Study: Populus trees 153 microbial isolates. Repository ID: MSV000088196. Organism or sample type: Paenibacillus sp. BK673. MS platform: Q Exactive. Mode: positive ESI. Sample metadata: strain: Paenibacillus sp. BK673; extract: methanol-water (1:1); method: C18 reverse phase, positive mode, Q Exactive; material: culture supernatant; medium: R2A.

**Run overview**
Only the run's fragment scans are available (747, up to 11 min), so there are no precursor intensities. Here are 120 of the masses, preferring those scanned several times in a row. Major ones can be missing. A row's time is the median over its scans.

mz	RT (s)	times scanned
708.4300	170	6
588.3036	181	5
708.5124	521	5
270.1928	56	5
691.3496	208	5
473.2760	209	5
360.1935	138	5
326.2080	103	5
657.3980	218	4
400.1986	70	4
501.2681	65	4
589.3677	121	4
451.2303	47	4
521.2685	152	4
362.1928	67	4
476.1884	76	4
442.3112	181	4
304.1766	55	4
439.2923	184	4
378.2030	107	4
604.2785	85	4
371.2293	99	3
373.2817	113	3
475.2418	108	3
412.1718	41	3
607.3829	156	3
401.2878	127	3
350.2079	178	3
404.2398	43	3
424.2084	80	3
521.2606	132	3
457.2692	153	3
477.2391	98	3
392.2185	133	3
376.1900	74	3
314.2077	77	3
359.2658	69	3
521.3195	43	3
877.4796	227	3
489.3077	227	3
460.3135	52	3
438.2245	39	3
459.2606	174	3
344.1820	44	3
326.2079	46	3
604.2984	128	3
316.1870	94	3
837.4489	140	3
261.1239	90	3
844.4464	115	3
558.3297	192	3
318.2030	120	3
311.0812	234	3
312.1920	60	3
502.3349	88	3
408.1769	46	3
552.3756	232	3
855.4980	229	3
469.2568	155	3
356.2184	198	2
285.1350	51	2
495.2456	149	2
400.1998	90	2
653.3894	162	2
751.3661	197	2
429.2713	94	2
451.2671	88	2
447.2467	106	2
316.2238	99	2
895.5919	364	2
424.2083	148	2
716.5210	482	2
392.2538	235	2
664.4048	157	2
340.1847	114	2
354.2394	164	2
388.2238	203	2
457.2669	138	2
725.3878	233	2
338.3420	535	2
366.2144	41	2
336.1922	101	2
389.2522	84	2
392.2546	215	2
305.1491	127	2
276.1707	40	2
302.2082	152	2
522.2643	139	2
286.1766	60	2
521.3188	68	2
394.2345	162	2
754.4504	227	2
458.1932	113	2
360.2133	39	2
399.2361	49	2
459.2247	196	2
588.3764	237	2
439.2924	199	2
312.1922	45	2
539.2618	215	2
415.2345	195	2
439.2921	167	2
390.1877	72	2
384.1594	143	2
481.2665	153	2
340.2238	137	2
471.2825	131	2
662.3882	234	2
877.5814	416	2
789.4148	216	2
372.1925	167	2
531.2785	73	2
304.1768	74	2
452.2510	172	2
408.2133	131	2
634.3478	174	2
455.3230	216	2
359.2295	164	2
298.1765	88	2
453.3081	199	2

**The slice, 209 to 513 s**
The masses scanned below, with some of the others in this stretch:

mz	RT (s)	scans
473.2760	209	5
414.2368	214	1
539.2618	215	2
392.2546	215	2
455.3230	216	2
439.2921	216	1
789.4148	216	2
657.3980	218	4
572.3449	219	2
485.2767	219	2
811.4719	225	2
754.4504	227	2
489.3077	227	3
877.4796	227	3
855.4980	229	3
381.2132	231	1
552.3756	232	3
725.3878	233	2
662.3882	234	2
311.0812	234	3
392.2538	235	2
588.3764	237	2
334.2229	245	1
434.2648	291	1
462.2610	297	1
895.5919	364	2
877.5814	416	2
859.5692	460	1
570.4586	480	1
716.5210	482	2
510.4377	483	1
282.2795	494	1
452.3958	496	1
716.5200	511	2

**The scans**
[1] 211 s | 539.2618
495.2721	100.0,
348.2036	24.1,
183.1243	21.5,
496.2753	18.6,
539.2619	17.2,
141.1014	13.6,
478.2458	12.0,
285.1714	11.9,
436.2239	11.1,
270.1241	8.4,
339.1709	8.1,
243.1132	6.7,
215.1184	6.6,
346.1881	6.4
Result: C27H35N6O6+; most likely C27H34N6O6 as [M+H]+. No structure assigned. Confidence 0.95. Class: Carboxylic acids and derivatives.
Peak assignments:
  539.2619 = C27H35N6O6+ (precursor)
  495.2721 = C26H35N6O4+
  478.2458 = C26H32N5O4+
  436.2239 = C25H30N3O4+
  348.2036 = C17H26N5O3+
  346.1881 = C17H24N5O3+
  339.1709 = C20H23N2O3+
  285.1714 = C16H21N4O+
  270.1241 = C15H16N3O2+
  243.1132 = C14H15N2O2+
  215.1184 = C13H15N2O+
  183.1243 = C8H15N4O+

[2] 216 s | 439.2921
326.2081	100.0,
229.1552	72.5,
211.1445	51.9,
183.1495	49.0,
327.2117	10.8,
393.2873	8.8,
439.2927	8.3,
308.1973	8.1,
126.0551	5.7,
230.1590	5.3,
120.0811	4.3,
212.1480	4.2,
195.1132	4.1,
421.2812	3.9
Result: C22H39N4O5+; most likely C22H38N4O5 as [M+H]+. No structure assigned. Confidence 0.99. Class: Polypeptides.
Peak assignments:
  439.2927 = C22H39N4O5+ (precursor)
  393.2873 = C21H37N4O3+
  326.2081 = C16H28N3O4+
  308.1973 = C16H26N3O3+
  229.1552 = C11H21N2O3+
  211.1445 = C11H19N2O2+
  195.1132 = C10H15N2O2+
  183.1495 = C10H19N2O+
  126.0551 = C6H8NO2+
  120.0811 = C8H10N+
Possible structures for C22H38N4O5 [M+H]+ (probability):
  0.09 CC(C)CC(N)C(=O)N1CCCC1C(=O)N1CCCC1C(=O)NC(CC(C)C)C(=O)O
  0.07 CCC(C)C(N)C(=O)N1CCCC1C(=O)N1CCCC1C(=O)NC(CC(C)C)C(=O)O (in silico)
  0.04 CCC(C)C(NC(=O)C1CCCN1C(=O)C1CCCN1C(=O)C(N)CC(C)C)C(=O)O (in silico)
  0.04 CCC(C)C(N)C(=O)N1CCCC1C(=O)N1CCCC1C(=O)NC(C(=O)O)C(C)CC (in silico)
  0.76 not listed

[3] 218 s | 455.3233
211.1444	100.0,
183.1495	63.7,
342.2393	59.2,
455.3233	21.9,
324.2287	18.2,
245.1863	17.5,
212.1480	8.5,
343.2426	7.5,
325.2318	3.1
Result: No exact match. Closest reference: diprotin A, CCC(C)C(N)C(=O)N1CCCC1C(=O)NC(C(=O)O)C(C)CC ([M+H]+ 342.2387), shifted by +113.0841 (+C6H11NO). So [M+H]+ of C23H42N4O5. The link is tentative.
Peak assignments:
  455.3233 = C23H43N4O5+ (precursor)
  342.2393 = C17H32N3O4+
  324.2287 = C17H30N3O3+
  245.1863 = C12H25N2O3+
  211.1444 = C11H19N2O2+
  183.1495 = C10H19N2O+

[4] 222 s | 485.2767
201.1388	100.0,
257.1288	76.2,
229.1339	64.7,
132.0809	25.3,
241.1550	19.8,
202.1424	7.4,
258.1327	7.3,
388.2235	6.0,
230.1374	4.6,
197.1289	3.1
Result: C26H37N4O5+; most likely C26H36N4O5 as [M+H]+. No structure assigned. Confidence 0.95.
Peak assignments:
  388.2235 = C21H30N3O4+
  257.1288 = C15H17N2O2+
  241.1550 = C12H21N2O3+
  229.1339 = C14H17N2O+
  201.1388 = C13H17N2+
  132.0809 = C9H10N+

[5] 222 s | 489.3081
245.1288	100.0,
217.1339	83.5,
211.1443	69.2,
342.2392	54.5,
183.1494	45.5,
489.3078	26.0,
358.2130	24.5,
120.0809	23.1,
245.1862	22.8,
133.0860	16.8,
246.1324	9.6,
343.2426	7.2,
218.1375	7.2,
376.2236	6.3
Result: C26H41N4O5+; most likely C26H40N4O5 as [M+H]+. No structure assigned. Confidence 1.00.
Peak assignments:
  489.3078 = C26H41N4O5+ (precursor)
  376.2236 = C20H30N3O4+
  358.2130 = C20H28N3O3+
  342.2392 = C17H32N3O4+
  245.1862 = C12H25N2O3+
  245.1288 = C14H17N2O2+
  217.1339 = C13H17N2O+
  211.1443 = C11H19N2O2+
  183.1494 = C10H19N2O+
  120.0809 = C8H10N+

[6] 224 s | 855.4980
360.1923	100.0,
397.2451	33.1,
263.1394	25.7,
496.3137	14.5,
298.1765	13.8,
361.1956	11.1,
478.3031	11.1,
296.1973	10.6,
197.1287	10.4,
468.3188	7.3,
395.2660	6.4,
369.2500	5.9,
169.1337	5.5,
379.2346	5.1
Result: [M+H]+ of C43H66N8O10; a weak lead is CC(C)C(NC(=O)C(NC(=O)C1CCCN1C(=O)C(N)C(C)O)C(C)C)C(=O)NC(C(=O)N1CCCC1C(=O)N1CCCC1C(=O)NC(Cc1ccccc1)C(=O)O)C(C)C or something close to it. Confidence 0.63. Class: Polypeptides.
Peak assignments:
  296.1973 = C15H26N3O3+
  263.1394 = C14H19N2O3+
  197.1287 = C10H17N2O2+
  169.1337 = C9H17N2O+

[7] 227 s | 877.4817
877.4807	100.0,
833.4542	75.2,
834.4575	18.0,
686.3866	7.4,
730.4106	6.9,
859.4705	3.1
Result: Comes out with scan 6, and together they fit one molecule, C43H66N8O10, as [M+H]+ there and [M+Na]+ here. The ion is then C43H66N8NaO10+.
Peak assignments:
  877.4807 = C43H66N8NaO10+ (precursor)
  859.4705 = C43H64N8NaO9+
  730.4106 = C34H57N7NaO9+

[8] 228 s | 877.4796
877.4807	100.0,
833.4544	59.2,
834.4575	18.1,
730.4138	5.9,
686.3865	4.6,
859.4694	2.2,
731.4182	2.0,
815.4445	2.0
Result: Appears at about the same time as scan 6, and the two masses fit one molecule, C43H66N8O10, as [M+H]+ there and [M+Na]+ here. The ion is then C43H66N8NaO10+.

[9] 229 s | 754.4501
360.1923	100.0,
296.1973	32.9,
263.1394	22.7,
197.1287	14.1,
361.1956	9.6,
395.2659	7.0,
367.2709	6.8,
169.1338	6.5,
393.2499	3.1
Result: Ion formula C39H60N7O8+; adduct and structure open. Confidence 0.92. Class: Polypeptides.
Peak assignments:
  367.2709 = C19H35N4O3+
  296.1973 = C15H26N3O3+
  263.1394 = C14H19N2O3+
  197.1287 = C10H17N2O2+
  169.1338 = C9H17N2O+

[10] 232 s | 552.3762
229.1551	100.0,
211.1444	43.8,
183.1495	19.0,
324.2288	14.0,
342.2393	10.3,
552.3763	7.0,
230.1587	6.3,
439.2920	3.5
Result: C28H50N5O6+; most likely C28H49N5O6 as [M+H]+. No structure assigned. Confidence 0.98. Class: Carboxylic acids and derivatives.
Peak assignments:
  552.3763 = C28H50N5O6+ (precursor)
  342.2393 = C17H32N3O4+
  324.2288 = C17H30N3O3+
  229.1551 = C11H21N2O3+
  211.1444 = C11H19N2O2+
  183.1495 = C10H19N2O+
Possible structures for C28H49N5O6 [M+H]+ (probability):
  0.33 CC(C)CC(N)C(=O)N1CCCC1C(=O)NC(CC(C)C)C(=O)N1CCCC1C(=O)NC(CC(C)C)C(=O)O
  0.10 CCC(C)C(N)C(=O)N1CCCC1C(=O)NC(C(=O)N1CCCC1C(=O)NC(C(=O)O)C(C)CC)C(C)CC (in silico)
  0.57 not listed

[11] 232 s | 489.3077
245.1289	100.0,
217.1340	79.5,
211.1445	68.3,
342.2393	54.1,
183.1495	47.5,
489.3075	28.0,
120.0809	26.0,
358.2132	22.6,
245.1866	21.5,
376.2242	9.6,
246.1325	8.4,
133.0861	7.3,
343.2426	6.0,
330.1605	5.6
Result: C26H41N4O5+; most likely C26H40N4O5 as [M+H]+. No structure assigned. Confidence 1.00. Class: Polypeptides.
Peak assignments:
  489.3075 = C26H41N4O5+ (precursor)
  376.2242 = C20H30N3O4+
  358.2132 = C20H28N3O3+
  342.2393 = C17H32N3O4+
  245.1866 = C12H25N2O3+
  245.1289 = C14H17N2O2+
  217.1340 = C13H17N2O+
  211.1445 = C11H19N2O2+
  183.1495 = C10H19N2O+
  120.0809 = C8H10N+

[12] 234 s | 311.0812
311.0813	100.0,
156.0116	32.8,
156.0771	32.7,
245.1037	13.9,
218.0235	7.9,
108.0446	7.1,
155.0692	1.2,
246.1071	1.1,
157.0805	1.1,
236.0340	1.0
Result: Sulfadimethoxine, C12H14N4O4S, [M+H]+, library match (level 2). SMILES COc1cc(NS(=O)(=O)c2ccc(N)cc2)nc(OC)n1. Compound class: Benzene and substituted derivatives.
Peak assignments:
  311.0813 = C12H15N4O4S+ (precursor)
  245.1037 = C12H13N4O2+
  218.0235 = C6H8N3O4S+ (piece *S(=O)(=O)Nc1cc(OC)nc(OC)n1)
  156.0771 = C6H10N3O2+ (piece *Nc1cc(OC)nc(OC)n1)
  156.0116 = C6H6NO2S+ (piece *S(=O)(=O)c1ccc(N)cc1)
  108.0446 = C6H6NO+

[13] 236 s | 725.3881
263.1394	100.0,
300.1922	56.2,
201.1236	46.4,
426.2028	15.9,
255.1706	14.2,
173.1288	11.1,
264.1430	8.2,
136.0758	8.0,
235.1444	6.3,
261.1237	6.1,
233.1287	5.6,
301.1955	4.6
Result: C37H53N6O9+; most likely C37H52N6O9 as [M+H]+. No structure assigned. Confidence 0.98. Class: Carboxylic acids and derivatives.
Peak assignments:
  426.2028 = C23H28N3O5+
  300.1922 = C14H26N3O4+
  263.1394 = C14H19N2O3+
  261.1237 = C14H17N2O3+
  255.1706 = C13H23N2O3+
  235.1444 = C13H19N2O2+
  233.1287 = C13H17N2O2+
  201.1236 = C9H17N2O3+
  173.1288 = C8H17N2O2+
  136.0758 = C8H10NO+
Possible structures for C37H52N6O9 [M+H]+ (probability):
  0.10 CC(C)CC(NC(=O)C(N)CO)C(=O)NC(C(=O)NC(Cc1ccc(O)cc1)C(=O)N1CCCC1C(=O)NC(Cc1ccccc1)C(=O)O)C(C)C (in silico)
  0.90 not listed

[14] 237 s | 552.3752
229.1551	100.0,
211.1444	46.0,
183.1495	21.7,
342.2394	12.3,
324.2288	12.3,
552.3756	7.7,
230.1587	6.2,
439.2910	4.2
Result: C28H50N5O6+; most likely C28H49N5O6 as [M+H]+. No structure assigned. Confidence 0.98. Class: Carboxylic acids and derivatives.
Peak assignments:
  552.3756 = C28H50N5O6+ (precursor)
  439.2910 = C22H39N4O5+
  342.2394 = C17H32N3O4+
  324.2288 = C17H30N3O3+
  229.1551 = C11H21N2O3+
  211.1444 = C11H19N2O2+
  183.1495 = C10H19N2O+
Possible structures for C28H49N5O6 [M+H]+ (probability):
  0.33 CC(C)CC(N)C(=O)N1CCCC1C(=O)NC(CC(C)C)C(=O)N1CCCC1C(=O)NC(CC(C)C)C(=O)O
  0.10 CCC(C)C(N)C(=O)N1CCCC1C(=O)NC(C(=O)N1CCCC1C(=O)NC(C(=O)O)C(C)CC)C(C)CC (in silico)
  0.57 not listed

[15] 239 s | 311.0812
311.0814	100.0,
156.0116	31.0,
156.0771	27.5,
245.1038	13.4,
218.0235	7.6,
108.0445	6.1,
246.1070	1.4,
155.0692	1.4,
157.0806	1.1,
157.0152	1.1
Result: [M+H]+, C12H14N4O4S, COc1cc(NS(=O)(=O)c2ccc(N)cc2)nc(OC)n1, Sulfadimethoxine [level 2]. Compound class: Benzene and substituted derivatives.
Peak assignments:
  311.0814 = C12H15N4O4S+ (precursor)
  245.1038 = C12H13N4O2+
  218.0235 = C6H8N3O4S+ (piece *S(=O)(=O)Nc1cc(OC)nc(OC)n1)
  156.0771 = C6H10N3O2+ (piece *Nc1cc(OC)nc(OC)n1)
  156.0116 = C6H6NO2S+ (piece *S(=O)(=O)c1ccc(N)cc1)
  108.0445 = C6H6NO+

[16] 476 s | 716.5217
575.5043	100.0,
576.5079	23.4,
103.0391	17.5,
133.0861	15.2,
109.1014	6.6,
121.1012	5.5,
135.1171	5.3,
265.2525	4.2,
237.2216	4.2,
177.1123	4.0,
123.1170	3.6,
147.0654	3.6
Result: Level 3: PE 34:2 | C39H74NO8P | [M+H]+.
Peak assignments:
  575.5043 = C37H67O4+
  265.2525 = C18H33O+
  237.2216 = C16H29O+
  135.1171 = C10H15+
  121.1012 = C9H13+
  109.1014 = C8H13+
  103.0391 = C4H7O3+

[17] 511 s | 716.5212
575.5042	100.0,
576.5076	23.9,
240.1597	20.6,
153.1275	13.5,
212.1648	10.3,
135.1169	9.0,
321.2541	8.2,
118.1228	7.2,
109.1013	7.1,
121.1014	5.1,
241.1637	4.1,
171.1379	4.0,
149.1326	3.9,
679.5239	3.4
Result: [M+H]+ of PE 34:2, C39H74NO8P (rule-based lipid annotation).
Peak assignments:
  575.5042 = C37H67O4+
  240.1597 = C13H22NO3+
  212.1648 = C12H22NO2+
  171.1379 = C10H19O2+
  153.1275 = C10H17O+
  135.1169 = C10H15+
  121.1014 = C9H13+
  118.1228 = C6H16NO+
  109.1013 = C8H13+

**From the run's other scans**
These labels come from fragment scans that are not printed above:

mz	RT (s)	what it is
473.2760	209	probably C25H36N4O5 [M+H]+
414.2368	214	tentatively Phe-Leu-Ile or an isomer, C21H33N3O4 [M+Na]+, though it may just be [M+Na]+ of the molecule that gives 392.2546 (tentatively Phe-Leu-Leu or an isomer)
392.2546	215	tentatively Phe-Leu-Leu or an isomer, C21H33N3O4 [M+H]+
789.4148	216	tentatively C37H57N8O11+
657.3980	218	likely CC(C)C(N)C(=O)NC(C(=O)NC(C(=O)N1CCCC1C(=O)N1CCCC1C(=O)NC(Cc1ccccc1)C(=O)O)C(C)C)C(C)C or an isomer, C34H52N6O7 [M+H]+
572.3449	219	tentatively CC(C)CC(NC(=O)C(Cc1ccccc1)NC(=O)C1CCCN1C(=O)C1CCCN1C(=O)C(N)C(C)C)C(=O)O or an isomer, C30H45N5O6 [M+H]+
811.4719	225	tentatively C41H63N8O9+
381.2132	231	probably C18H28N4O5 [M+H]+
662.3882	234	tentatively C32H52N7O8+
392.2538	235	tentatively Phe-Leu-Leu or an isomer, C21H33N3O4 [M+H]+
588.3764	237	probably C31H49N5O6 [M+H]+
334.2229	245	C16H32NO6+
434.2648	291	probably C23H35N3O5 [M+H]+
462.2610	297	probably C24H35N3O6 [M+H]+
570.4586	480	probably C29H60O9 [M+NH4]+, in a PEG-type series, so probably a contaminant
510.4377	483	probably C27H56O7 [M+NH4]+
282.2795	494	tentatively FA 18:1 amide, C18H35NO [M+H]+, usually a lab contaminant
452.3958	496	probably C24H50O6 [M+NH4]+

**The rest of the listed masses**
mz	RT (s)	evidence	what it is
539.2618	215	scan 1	probably C27H34N6O6 [M+H]+
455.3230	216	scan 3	probably C23H42N4O5 [M+H]+
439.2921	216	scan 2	probably C22H38N4O5 [M+H]+
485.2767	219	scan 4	probably C26H36N4O5 [M+H]+
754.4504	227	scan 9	C39H60N7O8+
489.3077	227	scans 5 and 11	probably C26H40N4O5 [M+H]+
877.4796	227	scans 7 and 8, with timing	probably [M+Na]+ of the molecule that gives 855.4980 (C43H66N8O10)
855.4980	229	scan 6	tentatively CC(C)C(NC(=O)C(NC(=O)C1CCCN1C(=O)C(N)C(C)O)C(C)C)C(=O)NC(C(=O)N1CCCC1C(=O)N1CCCC1C(=O)NC(Cc1ccccc1)C(=O)O)C(C)C or an isomer, C43H66N8O10 [M+H]+
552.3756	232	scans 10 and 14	probably C28H49N5O6 [M+H]+
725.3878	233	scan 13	probably C37H52N6O9 [M+H]+
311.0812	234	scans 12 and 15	putatively Sulfadimethoxine, C12H14N4O4S [M+H]+, often an added standard
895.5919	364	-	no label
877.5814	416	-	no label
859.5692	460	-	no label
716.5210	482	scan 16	PE 34:2, C39H74NO8P [M+H]+
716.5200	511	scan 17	PE 34:2, C39H74NO8P [M+H]+

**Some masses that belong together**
- At 229 s, 2 masses probably come from one molecule, tentatively CC(C)C(NC(=O)C(NC(=O)C1CCCN1C(=O)C(N)C(C)O)C(C)C)C(=O)NC(C(=O)N1CCCC1C(=O)N1CCCC1C(=O)NC(Cc1ccccc1)C(=O)O)C(C)C or an isomer (C43H66N8O10): 855.4980 [M+H]+ and 877.4796 [M+Na]+.